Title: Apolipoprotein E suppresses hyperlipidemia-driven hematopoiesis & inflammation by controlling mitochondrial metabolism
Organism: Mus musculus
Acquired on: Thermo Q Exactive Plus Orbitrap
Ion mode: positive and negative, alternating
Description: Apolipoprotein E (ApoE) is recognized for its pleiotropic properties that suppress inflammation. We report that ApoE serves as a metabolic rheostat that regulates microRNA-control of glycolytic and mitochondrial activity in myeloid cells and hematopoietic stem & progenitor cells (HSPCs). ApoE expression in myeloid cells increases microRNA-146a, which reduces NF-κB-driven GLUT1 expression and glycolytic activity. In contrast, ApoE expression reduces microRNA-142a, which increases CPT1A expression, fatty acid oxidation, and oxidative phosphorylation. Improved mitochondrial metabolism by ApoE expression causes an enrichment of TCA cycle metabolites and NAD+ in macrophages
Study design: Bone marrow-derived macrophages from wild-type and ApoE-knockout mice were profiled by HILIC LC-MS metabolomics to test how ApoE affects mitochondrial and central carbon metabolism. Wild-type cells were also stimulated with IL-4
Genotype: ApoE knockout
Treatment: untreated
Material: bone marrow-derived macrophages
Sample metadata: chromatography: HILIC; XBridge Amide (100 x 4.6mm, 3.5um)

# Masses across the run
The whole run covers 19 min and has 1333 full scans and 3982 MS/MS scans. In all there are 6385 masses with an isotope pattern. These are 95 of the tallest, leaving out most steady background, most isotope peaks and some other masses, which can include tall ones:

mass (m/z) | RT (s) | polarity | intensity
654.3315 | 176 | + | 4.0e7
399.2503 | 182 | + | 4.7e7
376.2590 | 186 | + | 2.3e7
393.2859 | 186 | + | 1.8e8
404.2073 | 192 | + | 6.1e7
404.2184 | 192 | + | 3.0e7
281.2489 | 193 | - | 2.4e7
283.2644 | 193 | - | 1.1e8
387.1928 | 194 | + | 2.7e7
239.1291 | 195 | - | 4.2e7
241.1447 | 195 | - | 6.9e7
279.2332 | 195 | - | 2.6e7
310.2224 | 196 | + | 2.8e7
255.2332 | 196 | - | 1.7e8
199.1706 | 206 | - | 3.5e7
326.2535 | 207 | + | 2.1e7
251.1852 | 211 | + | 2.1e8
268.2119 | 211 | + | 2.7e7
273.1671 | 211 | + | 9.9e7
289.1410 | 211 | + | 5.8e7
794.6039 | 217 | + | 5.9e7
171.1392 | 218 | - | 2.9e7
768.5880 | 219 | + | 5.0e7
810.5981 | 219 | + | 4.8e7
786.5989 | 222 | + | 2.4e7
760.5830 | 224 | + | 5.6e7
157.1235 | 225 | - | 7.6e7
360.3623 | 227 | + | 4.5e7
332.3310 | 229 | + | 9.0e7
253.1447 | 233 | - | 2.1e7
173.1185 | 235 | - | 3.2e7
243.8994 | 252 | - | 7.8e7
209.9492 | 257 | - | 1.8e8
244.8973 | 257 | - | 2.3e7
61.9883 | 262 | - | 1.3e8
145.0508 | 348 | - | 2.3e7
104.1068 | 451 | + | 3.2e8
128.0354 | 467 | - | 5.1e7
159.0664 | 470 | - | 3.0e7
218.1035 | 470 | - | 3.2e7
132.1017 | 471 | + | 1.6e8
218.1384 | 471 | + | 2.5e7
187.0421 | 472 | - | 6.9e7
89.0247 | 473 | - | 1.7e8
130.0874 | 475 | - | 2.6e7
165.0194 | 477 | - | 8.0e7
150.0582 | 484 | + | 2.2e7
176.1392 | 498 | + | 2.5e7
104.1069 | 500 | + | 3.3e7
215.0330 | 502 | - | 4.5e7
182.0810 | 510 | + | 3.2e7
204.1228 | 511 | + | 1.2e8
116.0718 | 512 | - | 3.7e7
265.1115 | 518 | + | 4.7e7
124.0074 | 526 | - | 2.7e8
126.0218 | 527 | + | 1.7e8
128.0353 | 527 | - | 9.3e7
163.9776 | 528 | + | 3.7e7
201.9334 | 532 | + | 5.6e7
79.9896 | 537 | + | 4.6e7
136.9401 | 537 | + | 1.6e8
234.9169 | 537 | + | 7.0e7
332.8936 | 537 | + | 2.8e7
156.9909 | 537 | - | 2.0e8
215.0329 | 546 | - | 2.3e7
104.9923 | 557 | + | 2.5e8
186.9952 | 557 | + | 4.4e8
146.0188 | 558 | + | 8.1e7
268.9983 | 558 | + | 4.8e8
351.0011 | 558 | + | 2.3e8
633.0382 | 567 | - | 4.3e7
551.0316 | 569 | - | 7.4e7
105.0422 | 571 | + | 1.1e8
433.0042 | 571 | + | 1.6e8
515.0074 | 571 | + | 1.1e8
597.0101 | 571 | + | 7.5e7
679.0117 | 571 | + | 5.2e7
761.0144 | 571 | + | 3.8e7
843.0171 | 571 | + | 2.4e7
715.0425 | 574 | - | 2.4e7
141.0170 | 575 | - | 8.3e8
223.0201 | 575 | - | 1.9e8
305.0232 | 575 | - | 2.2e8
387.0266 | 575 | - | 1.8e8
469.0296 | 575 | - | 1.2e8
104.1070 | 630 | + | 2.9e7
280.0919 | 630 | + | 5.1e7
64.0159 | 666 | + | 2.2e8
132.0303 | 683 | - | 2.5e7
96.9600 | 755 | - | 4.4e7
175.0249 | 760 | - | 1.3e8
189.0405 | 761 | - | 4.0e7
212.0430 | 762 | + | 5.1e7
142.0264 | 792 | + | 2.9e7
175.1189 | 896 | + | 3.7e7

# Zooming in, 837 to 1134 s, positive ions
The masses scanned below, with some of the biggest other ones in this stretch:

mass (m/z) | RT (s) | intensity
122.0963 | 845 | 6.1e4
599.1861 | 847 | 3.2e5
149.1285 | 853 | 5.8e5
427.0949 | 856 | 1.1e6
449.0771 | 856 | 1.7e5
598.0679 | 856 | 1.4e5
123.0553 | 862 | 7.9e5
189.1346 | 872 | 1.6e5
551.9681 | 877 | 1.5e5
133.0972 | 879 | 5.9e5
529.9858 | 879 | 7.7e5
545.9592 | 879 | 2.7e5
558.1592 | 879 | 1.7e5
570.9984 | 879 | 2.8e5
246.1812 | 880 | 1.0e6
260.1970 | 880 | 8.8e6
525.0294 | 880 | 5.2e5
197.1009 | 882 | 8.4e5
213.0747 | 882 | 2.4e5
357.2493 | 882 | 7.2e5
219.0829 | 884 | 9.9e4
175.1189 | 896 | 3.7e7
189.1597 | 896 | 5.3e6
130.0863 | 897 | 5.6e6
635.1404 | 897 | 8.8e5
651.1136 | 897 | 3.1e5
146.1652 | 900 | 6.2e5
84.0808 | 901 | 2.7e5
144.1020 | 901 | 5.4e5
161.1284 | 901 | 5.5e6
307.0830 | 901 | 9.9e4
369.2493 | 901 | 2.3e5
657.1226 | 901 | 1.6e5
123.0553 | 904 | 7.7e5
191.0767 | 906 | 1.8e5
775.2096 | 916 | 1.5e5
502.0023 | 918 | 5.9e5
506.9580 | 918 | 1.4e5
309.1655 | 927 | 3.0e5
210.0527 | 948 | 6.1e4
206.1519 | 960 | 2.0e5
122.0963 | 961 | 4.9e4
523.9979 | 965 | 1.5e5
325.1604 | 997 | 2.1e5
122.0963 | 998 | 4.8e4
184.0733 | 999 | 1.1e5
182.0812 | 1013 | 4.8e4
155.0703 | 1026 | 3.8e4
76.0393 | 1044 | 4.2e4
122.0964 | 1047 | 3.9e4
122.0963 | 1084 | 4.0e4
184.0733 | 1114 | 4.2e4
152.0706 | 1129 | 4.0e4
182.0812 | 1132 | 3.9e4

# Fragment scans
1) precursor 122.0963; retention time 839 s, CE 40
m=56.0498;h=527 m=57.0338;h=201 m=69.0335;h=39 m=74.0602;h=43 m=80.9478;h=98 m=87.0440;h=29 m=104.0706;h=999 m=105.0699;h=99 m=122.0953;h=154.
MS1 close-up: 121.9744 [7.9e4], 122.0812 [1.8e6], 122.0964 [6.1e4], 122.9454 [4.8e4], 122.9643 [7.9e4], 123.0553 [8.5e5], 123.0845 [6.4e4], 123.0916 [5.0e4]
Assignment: Composition C8H12N+; not identified further. The spectrum may be mixed.

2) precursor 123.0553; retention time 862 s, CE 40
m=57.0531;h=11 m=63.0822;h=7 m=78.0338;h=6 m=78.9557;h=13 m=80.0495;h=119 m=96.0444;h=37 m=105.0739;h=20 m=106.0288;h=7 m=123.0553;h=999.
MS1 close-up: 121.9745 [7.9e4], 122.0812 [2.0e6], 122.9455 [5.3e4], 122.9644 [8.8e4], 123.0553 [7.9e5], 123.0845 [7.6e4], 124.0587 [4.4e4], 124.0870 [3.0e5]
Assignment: C6H6N2O, seen as [M+H]+; assigned to Nicotinamide, NC(=O)c1cccnc1. Class: Pyridines and derivatives.
Peaks:
- 123.0553 precursor
- 106.0288 C6H4NO+ loss of NH3
- 96.0444 C5H6NO+ loss of HCN
- 80.0495 C5H6N+ loss of HNCO
- 78.0338 C5H4N+ loss of CH3NO
Chance of each structure for C6H6N2O [M+H]+:
- Nicotinamide, NC(=O)c1cccnc1, p=0.92
- something else, p=0.08

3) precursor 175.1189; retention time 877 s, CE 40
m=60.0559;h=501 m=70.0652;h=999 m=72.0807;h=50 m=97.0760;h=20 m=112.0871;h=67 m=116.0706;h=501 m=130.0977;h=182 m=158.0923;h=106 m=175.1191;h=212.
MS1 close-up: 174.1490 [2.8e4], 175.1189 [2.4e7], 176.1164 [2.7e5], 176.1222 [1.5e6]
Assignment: [M+H]+ of Arginine (C6H14N4O2); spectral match. N=C(N)NCCCC(N)C(=O)O. Compound class: Organic acids and derivatives / Carboxylic acids and derivatives.
Peaks:
- 175.1191 precursor
- 158.0923 C6H12N3O2+ loss of NH3
- 130.0977 C5H12N3O+ loss of CH3NO
- 116.0706 C5H10NO2+ from *CCCC(N)C(=O)O
- 112.0871 C5H10N3+ loss of CH5NO2
- 97.0760 C5H9N2+ loss of CH6N2O2
- 72.0807 C4H10N+
- 70.0652 C4H8N+

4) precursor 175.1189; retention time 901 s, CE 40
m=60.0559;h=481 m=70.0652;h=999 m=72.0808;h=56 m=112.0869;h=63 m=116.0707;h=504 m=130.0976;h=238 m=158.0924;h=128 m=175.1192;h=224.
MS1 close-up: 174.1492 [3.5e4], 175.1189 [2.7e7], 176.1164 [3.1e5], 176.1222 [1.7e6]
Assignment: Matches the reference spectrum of Arginine. Formula C6H14N4O2, ion [M+H]+, structure N=C(N)NCCCC(N)C(=O)O. Class: Organic acids and derivatives > Carboxylic acids and derivatives.
Peaks:
- 175.1192 precursor
- 158.0924 C6H12N3O2+ loss of NH3
- 130.0976 C5H12N3O+ loss of CH3NO
- 116.0707 C5H10NO2+ from *CCCC(N)C(=O)O
- 112.0869 C5H10N3+ loss of CH5NO2
- 72.0808 C4H10N+
- 70.0652 C4H8N+

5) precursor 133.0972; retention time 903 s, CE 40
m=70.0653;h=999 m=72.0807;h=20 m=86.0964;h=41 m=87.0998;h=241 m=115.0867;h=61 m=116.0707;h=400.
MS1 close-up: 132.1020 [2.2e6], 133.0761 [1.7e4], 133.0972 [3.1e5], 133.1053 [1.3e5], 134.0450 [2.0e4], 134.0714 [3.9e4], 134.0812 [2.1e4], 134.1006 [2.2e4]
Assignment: [M+H]+ of C5H12N2O2, probably Ornithine, NCCCC(N)C(=O)O. Class: Carboxylic acids and derivatives.
Peaks:
- 116.0707 C5H10NO2+ loss of NH3
- 115.0867 C5H11N2O+ loss of H2O
- 70.0653 C4H8N+ loss of CH5NO2
Chance of each structure for C5H12N2O2 [M+H]+:
- Ornithine, NCCCC(N)C(=O)O, p=0.82
- something else, p=0.18

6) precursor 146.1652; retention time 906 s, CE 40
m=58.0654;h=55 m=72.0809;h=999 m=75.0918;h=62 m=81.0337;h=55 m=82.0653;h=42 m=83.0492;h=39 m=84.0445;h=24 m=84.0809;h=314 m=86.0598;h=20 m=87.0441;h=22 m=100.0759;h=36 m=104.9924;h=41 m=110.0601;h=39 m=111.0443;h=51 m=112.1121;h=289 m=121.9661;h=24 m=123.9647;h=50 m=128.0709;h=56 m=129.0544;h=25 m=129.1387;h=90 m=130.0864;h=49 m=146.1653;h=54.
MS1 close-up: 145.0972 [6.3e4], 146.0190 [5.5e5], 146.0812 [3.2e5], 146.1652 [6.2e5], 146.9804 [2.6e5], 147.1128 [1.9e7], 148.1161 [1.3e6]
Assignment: [M+H]+ of C7H19N3, probably spermidine, NCCCCNCCCN. Class: Organonitrogen compounds. A better scan would help confirm this. The spectrum may be mixed.
Peaks:
- 146.1653 precursor
- 129.1387 C7H17N2+ loss of NH3
- 75.0918 C3H11N2+ loss of C4H9N
- 72.0809 C4H10N+ from *CCCCN
- 58.0654 C3H8N+ loss of C4H12N2
Chance of each structure for C7H19N3 [M+H]+:
- spermidine, NCCCCNCCCN, p=0.89
- something else, p=0.11

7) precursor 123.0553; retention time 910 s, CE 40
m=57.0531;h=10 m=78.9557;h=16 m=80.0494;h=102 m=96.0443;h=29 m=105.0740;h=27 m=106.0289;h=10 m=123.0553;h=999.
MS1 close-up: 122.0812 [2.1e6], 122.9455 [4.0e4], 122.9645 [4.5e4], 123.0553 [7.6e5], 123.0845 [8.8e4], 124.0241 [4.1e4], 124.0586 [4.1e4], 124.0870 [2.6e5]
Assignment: C6H6N2O, seen as [M+H]+; assigned to Nicotinamide, NC(=O)c1cccnc1. Class: Pyridines and derivatives.
Peaks:
- 123.0553 precursor
- 106.0289 C6H4NO+ loss of NH3
- 96.0443 C5H6NO+ loss of HCN
- 80.0494 C5H6N+ loss of HNCO
Chance of each structure for C6H6N2O [M+H]+:
- Nicotinamide, NC(=O)c1cccnc1, p=0.92
- something else, p=0.08

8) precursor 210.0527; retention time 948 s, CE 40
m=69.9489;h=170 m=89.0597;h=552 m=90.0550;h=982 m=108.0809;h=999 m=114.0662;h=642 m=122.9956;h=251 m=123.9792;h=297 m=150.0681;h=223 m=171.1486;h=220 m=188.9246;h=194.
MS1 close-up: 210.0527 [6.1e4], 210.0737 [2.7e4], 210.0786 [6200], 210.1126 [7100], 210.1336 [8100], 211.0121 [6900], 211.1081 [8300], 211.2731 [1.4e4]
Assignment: By mass alone: 114.0662 C4H8N3O+, 90.0550 C3H8NO2+, 89.0597 C4H9O2+. Possible markers: 89.0597 (polyethylene glycol unit). No confident formula. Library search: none.

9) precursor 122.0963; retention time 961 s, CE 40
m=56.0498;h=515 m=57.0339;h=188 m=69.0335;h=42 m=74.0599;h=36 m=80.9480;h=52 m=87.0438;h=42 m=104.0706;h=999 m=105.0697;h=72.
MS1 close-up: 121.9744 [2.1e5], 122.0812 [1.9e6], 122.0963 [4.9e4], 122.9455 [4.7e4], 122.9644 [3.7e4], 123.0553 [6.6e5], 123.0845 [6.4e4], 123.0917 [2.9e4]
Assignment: Composition C8H12N+; not identified further. The spectrum may be mixed.

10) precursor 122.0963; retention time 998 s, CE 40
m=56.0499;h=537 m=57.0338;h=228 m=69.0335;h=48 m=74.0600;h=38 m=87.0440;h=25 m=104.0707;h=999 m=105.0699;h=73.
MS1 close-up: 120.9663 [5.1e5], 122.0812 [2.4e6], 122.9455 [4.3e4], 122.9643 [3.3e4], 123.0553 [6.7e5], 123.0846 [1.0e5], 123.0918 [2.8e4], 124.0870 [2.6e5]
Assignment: Composition C8H12N+; not identified further. The spectrum may be mixed.

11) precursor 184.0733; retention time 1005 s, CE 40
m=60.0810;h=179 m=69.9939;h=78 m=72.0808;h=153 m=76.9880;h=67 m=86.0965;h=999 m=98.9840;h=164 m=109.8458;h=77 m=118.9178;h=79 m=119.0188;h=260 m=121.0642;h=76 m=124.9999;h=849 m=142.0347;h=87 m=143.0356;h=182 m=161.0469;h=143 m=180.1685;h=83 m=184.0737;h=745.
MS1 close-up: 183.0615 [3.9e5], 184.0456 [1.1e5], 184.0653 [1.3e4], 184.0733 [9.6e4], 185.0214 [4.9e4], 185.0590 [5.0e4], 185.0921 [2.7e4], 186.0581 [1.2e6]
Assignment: Composition C5H15NO4P+; not identified further. A better scan would help confirm this. The spectrum may be mixed.
Peaks:
- 184.0737 precursor
- 124.9999 C2H6O4P+ loss of C3H9N
- 98.9840 H4O4P+ loss of C5H11N
- 86.0965 C5H12N+ loss of H3PO4
- 72.0808 C4H10N+
- 60.0810 C3H10N+

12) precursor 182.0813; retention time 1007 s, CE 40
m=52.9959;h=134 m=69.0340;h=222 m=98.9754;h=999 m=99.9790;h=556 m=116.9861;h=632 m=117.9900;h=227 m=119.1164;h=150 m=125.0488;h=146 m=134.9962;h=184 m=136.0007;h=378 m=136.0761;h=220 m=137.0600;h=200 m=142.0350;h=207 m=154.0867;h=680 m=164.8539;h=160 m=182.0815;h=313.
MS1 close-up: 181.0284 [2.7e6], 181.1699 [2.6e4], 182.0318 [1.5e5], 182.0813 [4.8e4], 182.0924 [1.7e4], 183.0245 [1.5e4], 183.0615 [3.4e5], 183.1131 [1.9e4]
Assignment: Best ion formula, uncertain: C9H12NO3+. Much of the strong signal is not assigned to this ion. The spectrum may be mixed.

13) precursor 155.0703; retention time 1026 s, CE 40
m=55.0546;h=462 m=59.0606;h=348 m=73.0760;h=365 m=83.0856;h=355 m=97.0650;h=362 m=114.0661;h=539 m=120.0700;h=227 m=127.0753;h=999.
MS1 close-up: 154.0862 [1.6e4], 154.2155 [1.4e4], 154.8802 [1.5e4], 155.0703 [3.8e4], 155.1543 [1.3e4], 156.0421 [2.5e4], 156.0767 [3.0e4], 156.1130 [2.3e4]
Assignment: Best ion formula, uncertain: C8H11O3+. The spectrum may be mixed.
Peaks:
- 127.0753 C7H11O2+ loss of CO
- 97.0650 C6H9O+ loss of C2H2O2
- 83.0856 C6H11+ loss of C2O3
- 55.0546 C4H7+

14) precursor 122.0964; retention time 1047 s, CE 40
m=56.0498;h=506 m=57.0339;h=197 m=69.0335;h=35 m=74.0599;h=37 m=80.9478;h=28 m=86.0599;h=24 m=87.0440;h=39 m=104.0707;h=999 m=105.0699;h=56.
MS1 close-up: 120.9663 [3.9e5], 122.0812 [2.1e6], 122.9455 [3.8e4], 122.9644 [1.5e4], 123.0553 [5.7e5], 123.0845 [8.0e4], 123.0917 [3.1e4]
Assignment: Composition C8H12N+; not identified further. The spectrum may be mixed.

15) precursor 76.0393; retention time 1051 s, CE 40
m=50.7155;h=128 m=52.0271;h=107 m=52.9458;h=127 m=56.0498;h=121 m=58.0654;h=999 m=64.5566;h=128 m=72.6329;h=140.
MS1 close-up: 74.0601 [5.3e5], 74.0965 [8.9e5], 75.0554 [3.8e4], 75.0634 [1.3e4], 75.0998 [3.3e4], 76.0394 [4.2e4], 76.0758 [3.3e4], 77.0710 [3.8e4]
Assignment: Composition C2H6NO2+; not identified further. Much of the strong signal is not assigned to this ion.

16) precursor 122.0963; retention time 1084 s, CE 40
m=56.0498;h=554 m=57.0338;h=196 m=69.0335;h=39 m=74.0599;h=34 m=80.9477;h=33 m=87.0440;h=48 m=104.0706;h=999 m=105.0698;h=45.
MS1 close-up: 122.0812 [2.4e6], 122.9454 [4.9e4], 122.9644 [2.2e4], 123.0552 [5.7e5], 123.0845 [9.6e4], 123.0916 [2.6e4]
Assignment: Composition C8H12N+; not identified further. The spectrum may be mixed.

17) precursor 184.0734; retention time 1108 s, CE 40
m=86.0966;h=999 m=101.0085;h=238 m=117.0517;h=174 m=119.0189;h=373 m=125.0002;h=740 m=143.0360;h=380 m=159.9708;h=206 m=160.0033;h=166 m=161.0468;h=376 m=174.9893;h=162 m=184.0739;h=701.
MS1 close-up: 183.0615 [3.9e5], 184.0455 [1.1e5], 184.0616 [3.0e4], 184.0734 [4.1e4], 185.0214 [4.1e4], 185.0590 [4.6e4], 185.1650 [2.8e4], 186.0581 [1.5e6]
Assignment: Composition C5H15NO4P+; not identified further. The spectrum may be mixed.

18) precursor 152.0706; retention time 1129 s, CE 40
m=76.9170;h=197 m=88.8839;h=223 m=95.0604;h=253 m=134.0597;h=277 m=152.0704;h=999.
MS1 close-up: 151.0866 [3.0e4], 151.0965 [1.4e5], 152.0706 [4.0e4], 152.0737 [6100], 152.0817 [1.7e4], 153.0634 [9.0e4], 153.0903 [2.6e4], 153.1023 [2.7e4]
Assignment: Likely formula C8H9NO2 ([M+H]+, ion C8H10NO2+). The spectrum may be mixed.

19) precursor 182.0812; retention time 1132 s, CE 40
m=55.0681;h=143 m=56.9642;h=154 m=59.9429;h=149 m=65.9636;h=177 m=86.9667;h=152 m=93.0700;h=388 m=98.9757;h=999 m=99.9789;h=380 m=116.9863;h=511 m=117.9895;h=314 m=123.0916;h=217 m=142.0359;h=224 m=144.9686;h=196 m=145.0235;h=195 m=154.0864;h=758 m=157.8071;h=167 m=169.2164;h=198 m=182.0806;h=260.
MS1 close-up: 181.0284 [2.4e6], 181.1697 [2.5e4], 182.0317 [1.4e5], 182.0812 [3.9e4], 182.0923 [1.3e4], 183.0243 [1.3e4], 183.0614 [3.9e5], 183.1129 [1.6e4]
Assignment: Best ion formula, uncertain: C9H12NO3+. Much of the strong signal is not assigned to this ion. The spectrum may be mixed.

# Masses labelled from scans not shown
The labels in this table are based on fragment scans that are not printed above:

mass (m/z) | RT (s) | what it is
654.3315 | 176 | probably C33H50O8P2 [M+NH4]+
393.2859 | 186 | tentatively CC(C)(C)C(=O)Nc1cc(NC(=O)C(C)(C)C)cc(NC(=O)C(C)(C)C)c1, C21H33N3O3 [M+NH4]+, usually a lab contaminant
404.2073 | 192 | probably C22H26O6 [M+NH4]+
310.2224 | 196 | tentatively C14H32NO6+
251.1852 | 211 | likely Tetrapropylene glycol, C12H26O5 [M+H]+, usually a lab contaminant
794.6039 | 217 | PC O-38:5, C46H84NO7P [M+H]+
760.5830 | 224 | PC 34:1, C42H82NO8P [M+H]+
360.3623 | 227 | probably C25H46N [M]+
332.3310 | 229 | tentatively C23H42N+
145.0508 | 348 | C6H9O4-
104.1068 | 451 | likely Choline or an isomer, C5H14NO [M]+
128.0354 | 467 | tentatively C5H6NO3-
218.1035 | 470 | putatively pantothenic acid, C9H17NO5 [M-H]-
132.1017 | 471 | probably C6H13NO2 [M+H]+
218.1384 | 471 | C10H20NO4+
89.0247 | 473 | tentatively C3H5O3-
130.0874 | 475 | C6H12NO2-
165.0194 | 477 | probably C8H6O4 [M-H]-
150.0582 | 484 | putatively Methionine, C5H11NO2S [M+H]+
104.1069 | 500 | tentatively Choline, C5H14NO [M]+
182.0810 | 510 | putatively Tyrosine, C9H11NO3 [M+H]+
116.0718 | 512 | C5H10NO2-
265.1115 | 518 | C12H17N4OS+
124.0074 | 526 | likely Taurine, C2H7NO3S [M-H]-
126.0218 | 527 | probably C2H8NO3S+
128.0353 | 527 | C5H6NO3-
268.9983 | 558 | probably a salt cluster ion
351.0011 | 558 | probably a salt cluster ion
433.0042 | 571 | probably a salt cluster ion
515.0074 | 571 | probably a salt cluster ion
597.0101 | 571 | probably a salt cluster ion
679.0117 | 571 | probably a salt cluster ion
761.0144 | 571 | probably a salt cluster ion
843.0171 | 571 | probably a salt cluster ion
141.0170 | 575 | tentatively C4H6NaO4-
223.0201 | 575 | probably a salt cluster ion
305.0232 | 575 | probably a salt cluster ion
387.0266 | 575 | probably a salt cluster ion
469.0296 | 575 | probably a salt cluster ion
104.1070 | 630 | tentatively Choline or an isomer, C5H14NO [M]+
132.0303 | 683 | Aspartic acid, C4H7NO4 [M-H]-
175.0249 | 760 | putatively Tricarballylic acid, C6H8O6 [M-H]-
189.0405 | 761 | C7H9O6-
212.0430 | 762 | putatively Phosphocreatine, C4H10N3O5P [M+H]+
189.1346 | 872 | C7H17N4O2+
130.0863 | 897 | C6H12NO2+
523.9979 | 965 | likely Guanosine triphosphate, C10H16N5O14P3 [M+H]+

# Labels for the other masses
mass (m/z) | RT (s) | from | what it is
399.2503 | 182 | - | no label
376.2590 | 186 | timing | probably [M+H]+ of the molecule that gives 393.2859 (C21H33N3O3), usually a lab contaminant
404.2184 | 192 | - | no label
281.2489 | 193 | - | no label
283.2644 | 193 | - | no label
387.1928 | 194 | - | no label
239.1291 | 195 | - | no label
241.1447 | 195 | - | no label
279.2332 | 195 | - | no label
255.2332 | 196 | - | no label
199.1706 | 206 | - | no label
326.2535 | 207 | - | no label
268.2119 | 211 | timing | probably [M+NH4]+ of the molecule that gives 251.1852 (likely Tetrapropylene glycol), usually a lab contaminant
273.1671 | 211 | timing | probably [M+Na]+ of the molecule that gives 251.1852 (likely Tetrapropylene glycol), usually a lab contaminant
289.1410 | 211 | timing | probably [M+K]+ of the molecule that gives 251.1852 (likely Tetrapropylene glycol), usually a lab contaminant
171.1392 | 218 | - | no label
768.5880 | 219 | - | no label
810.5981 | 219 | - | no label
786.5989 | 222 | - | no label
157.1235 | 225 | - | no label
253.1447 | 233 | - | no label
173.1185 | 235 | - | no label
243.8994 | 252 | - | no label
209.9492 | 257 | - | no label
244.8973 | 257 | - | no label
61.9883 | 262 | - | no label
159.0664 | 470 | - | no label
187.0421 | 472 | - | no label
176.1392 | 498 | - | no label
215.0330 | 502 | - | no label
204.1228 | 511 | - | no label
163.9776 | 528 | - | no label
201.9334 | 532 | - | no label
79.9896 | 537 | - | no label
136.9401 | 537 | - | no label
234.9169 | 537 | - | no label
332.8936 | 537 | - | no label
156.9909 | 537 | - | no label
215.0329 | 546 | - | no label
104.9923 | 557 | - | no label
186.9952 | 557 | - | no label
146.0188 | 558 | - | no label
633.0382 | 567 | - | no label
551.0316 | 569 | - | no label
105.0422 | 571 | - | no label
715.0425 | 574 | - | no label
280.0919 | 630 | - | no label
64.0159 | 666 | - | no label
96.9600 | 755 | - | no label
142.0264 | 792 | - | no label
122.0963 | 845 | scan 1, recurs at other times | probably C8H12N+ (the spectrum may be mixed) (perhaps background, or a peak's tail)
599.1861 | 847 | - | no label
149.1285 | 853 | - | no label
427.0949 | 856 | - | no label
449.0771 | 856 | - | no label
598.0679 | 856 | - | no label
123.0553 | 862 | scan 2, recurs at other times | Nicotinamide, C6H6N2O [M+H]+ (perhaps background, or a peak's tail)
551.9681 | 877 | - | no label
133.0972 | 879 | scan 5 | likely Ornithine, C5H12N2O2 [M+H]+
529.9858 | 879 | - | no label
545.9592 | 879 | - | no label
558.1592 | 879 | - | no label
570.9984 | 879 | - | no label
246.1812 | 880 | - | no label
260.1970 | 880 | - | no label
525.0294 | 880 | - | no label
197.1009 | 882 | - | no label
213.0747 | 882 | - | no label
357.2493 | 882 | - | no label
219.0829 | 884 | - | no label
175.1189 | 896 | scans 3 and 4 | putatively Arginine, C6H14N4O2 [M+H]+
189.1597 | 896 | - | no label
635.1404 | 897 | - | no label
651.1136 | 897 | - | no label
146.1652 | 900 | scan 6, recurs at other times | likely spermidine, C7H19N3 [M+H]+ (the spectrum may be mixed) (perhaps background, or a peak's tail)
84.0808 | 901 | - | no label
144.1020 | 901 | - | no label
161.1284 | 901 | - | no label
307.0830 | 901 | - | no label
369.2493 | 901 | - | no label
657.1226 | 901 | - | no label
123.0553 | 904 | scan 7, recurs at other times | Nicotinamide, C6H6N2O [M+H]+ (perhaps background, or a peak's tail)
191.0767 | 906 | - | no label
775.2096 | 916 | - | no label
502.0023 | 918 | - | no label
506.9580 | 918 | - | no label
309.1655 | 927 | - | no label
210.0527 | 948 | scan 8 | no label
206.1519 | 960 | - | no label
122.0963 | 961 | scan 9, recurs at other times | probably C8H12N+ (the spectrum may be mixed) (perhaps background, or a peak's tail)
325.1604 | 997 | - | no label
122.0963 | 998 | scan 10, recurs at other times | probably C8H12N+ (the spectrum may be mixed) (perhaps background, or a peak's tail)
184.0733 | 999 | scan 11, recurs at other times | probably C5H15NO4P+ (the spectrum may be mixed) (perhaps background, or a peak's tail)
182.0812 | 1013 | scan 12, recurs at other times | tentatively C9H12NO3+ (the spectrum may be mixed) (perhaps background, or a peak's tail)
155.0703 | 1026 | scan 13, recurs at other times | tentatively C8H11O3+ (the spectrum may be mixed) (perhaps background, or a peak's tail)
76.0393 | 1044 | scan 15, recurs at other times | probably C2H6NO2+ (the spectrum may be mixed) (perhaps background, or a peak's tail)
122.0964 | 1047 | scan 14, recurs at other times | probably C8H12N+ (the spectrum may be mixed) (perhaps background, or a peak's tail)
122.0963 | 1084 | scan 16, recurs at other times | probably C8H12N+ (the spectrum may be mixed) (perhaps background, or a peak's tail)
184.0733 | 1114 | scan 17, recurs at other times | probably C5H15NO4P+ (the spectrum may be mixed) (perhaps background, or a peak's tail)
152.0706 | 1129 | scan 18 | probably C8H9NO2 [M+H]+ (the spectrum may be mixed)
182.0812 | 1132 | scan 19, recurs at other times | tentatively C9H12NO3+ (the spectrum may be mixed) (perhaps background, or a peak's tail)

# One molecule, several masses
- At 186 s, 2 masses probably come from one molecule, tentatively CC(C)(C)C(=O)Nc1cc(NC(=O)C(C)(C)C)cc(NC(=O)C(C)(C)C)c1 (C21H33N3O3), usually a lab contaminant: 393.2859 [M+NH4]+ and 376.2590 [M+H]+.
- At 211 s, 4 masses probably come from one molecule, likely Tetrapropylene glycol (C12H26O5), usually a lab contaminant: 251.1852 [M+H]+, 273.1671 [M+Na]+, 268.2119 [M+NH4]+ and 289.1410 [M+K]+.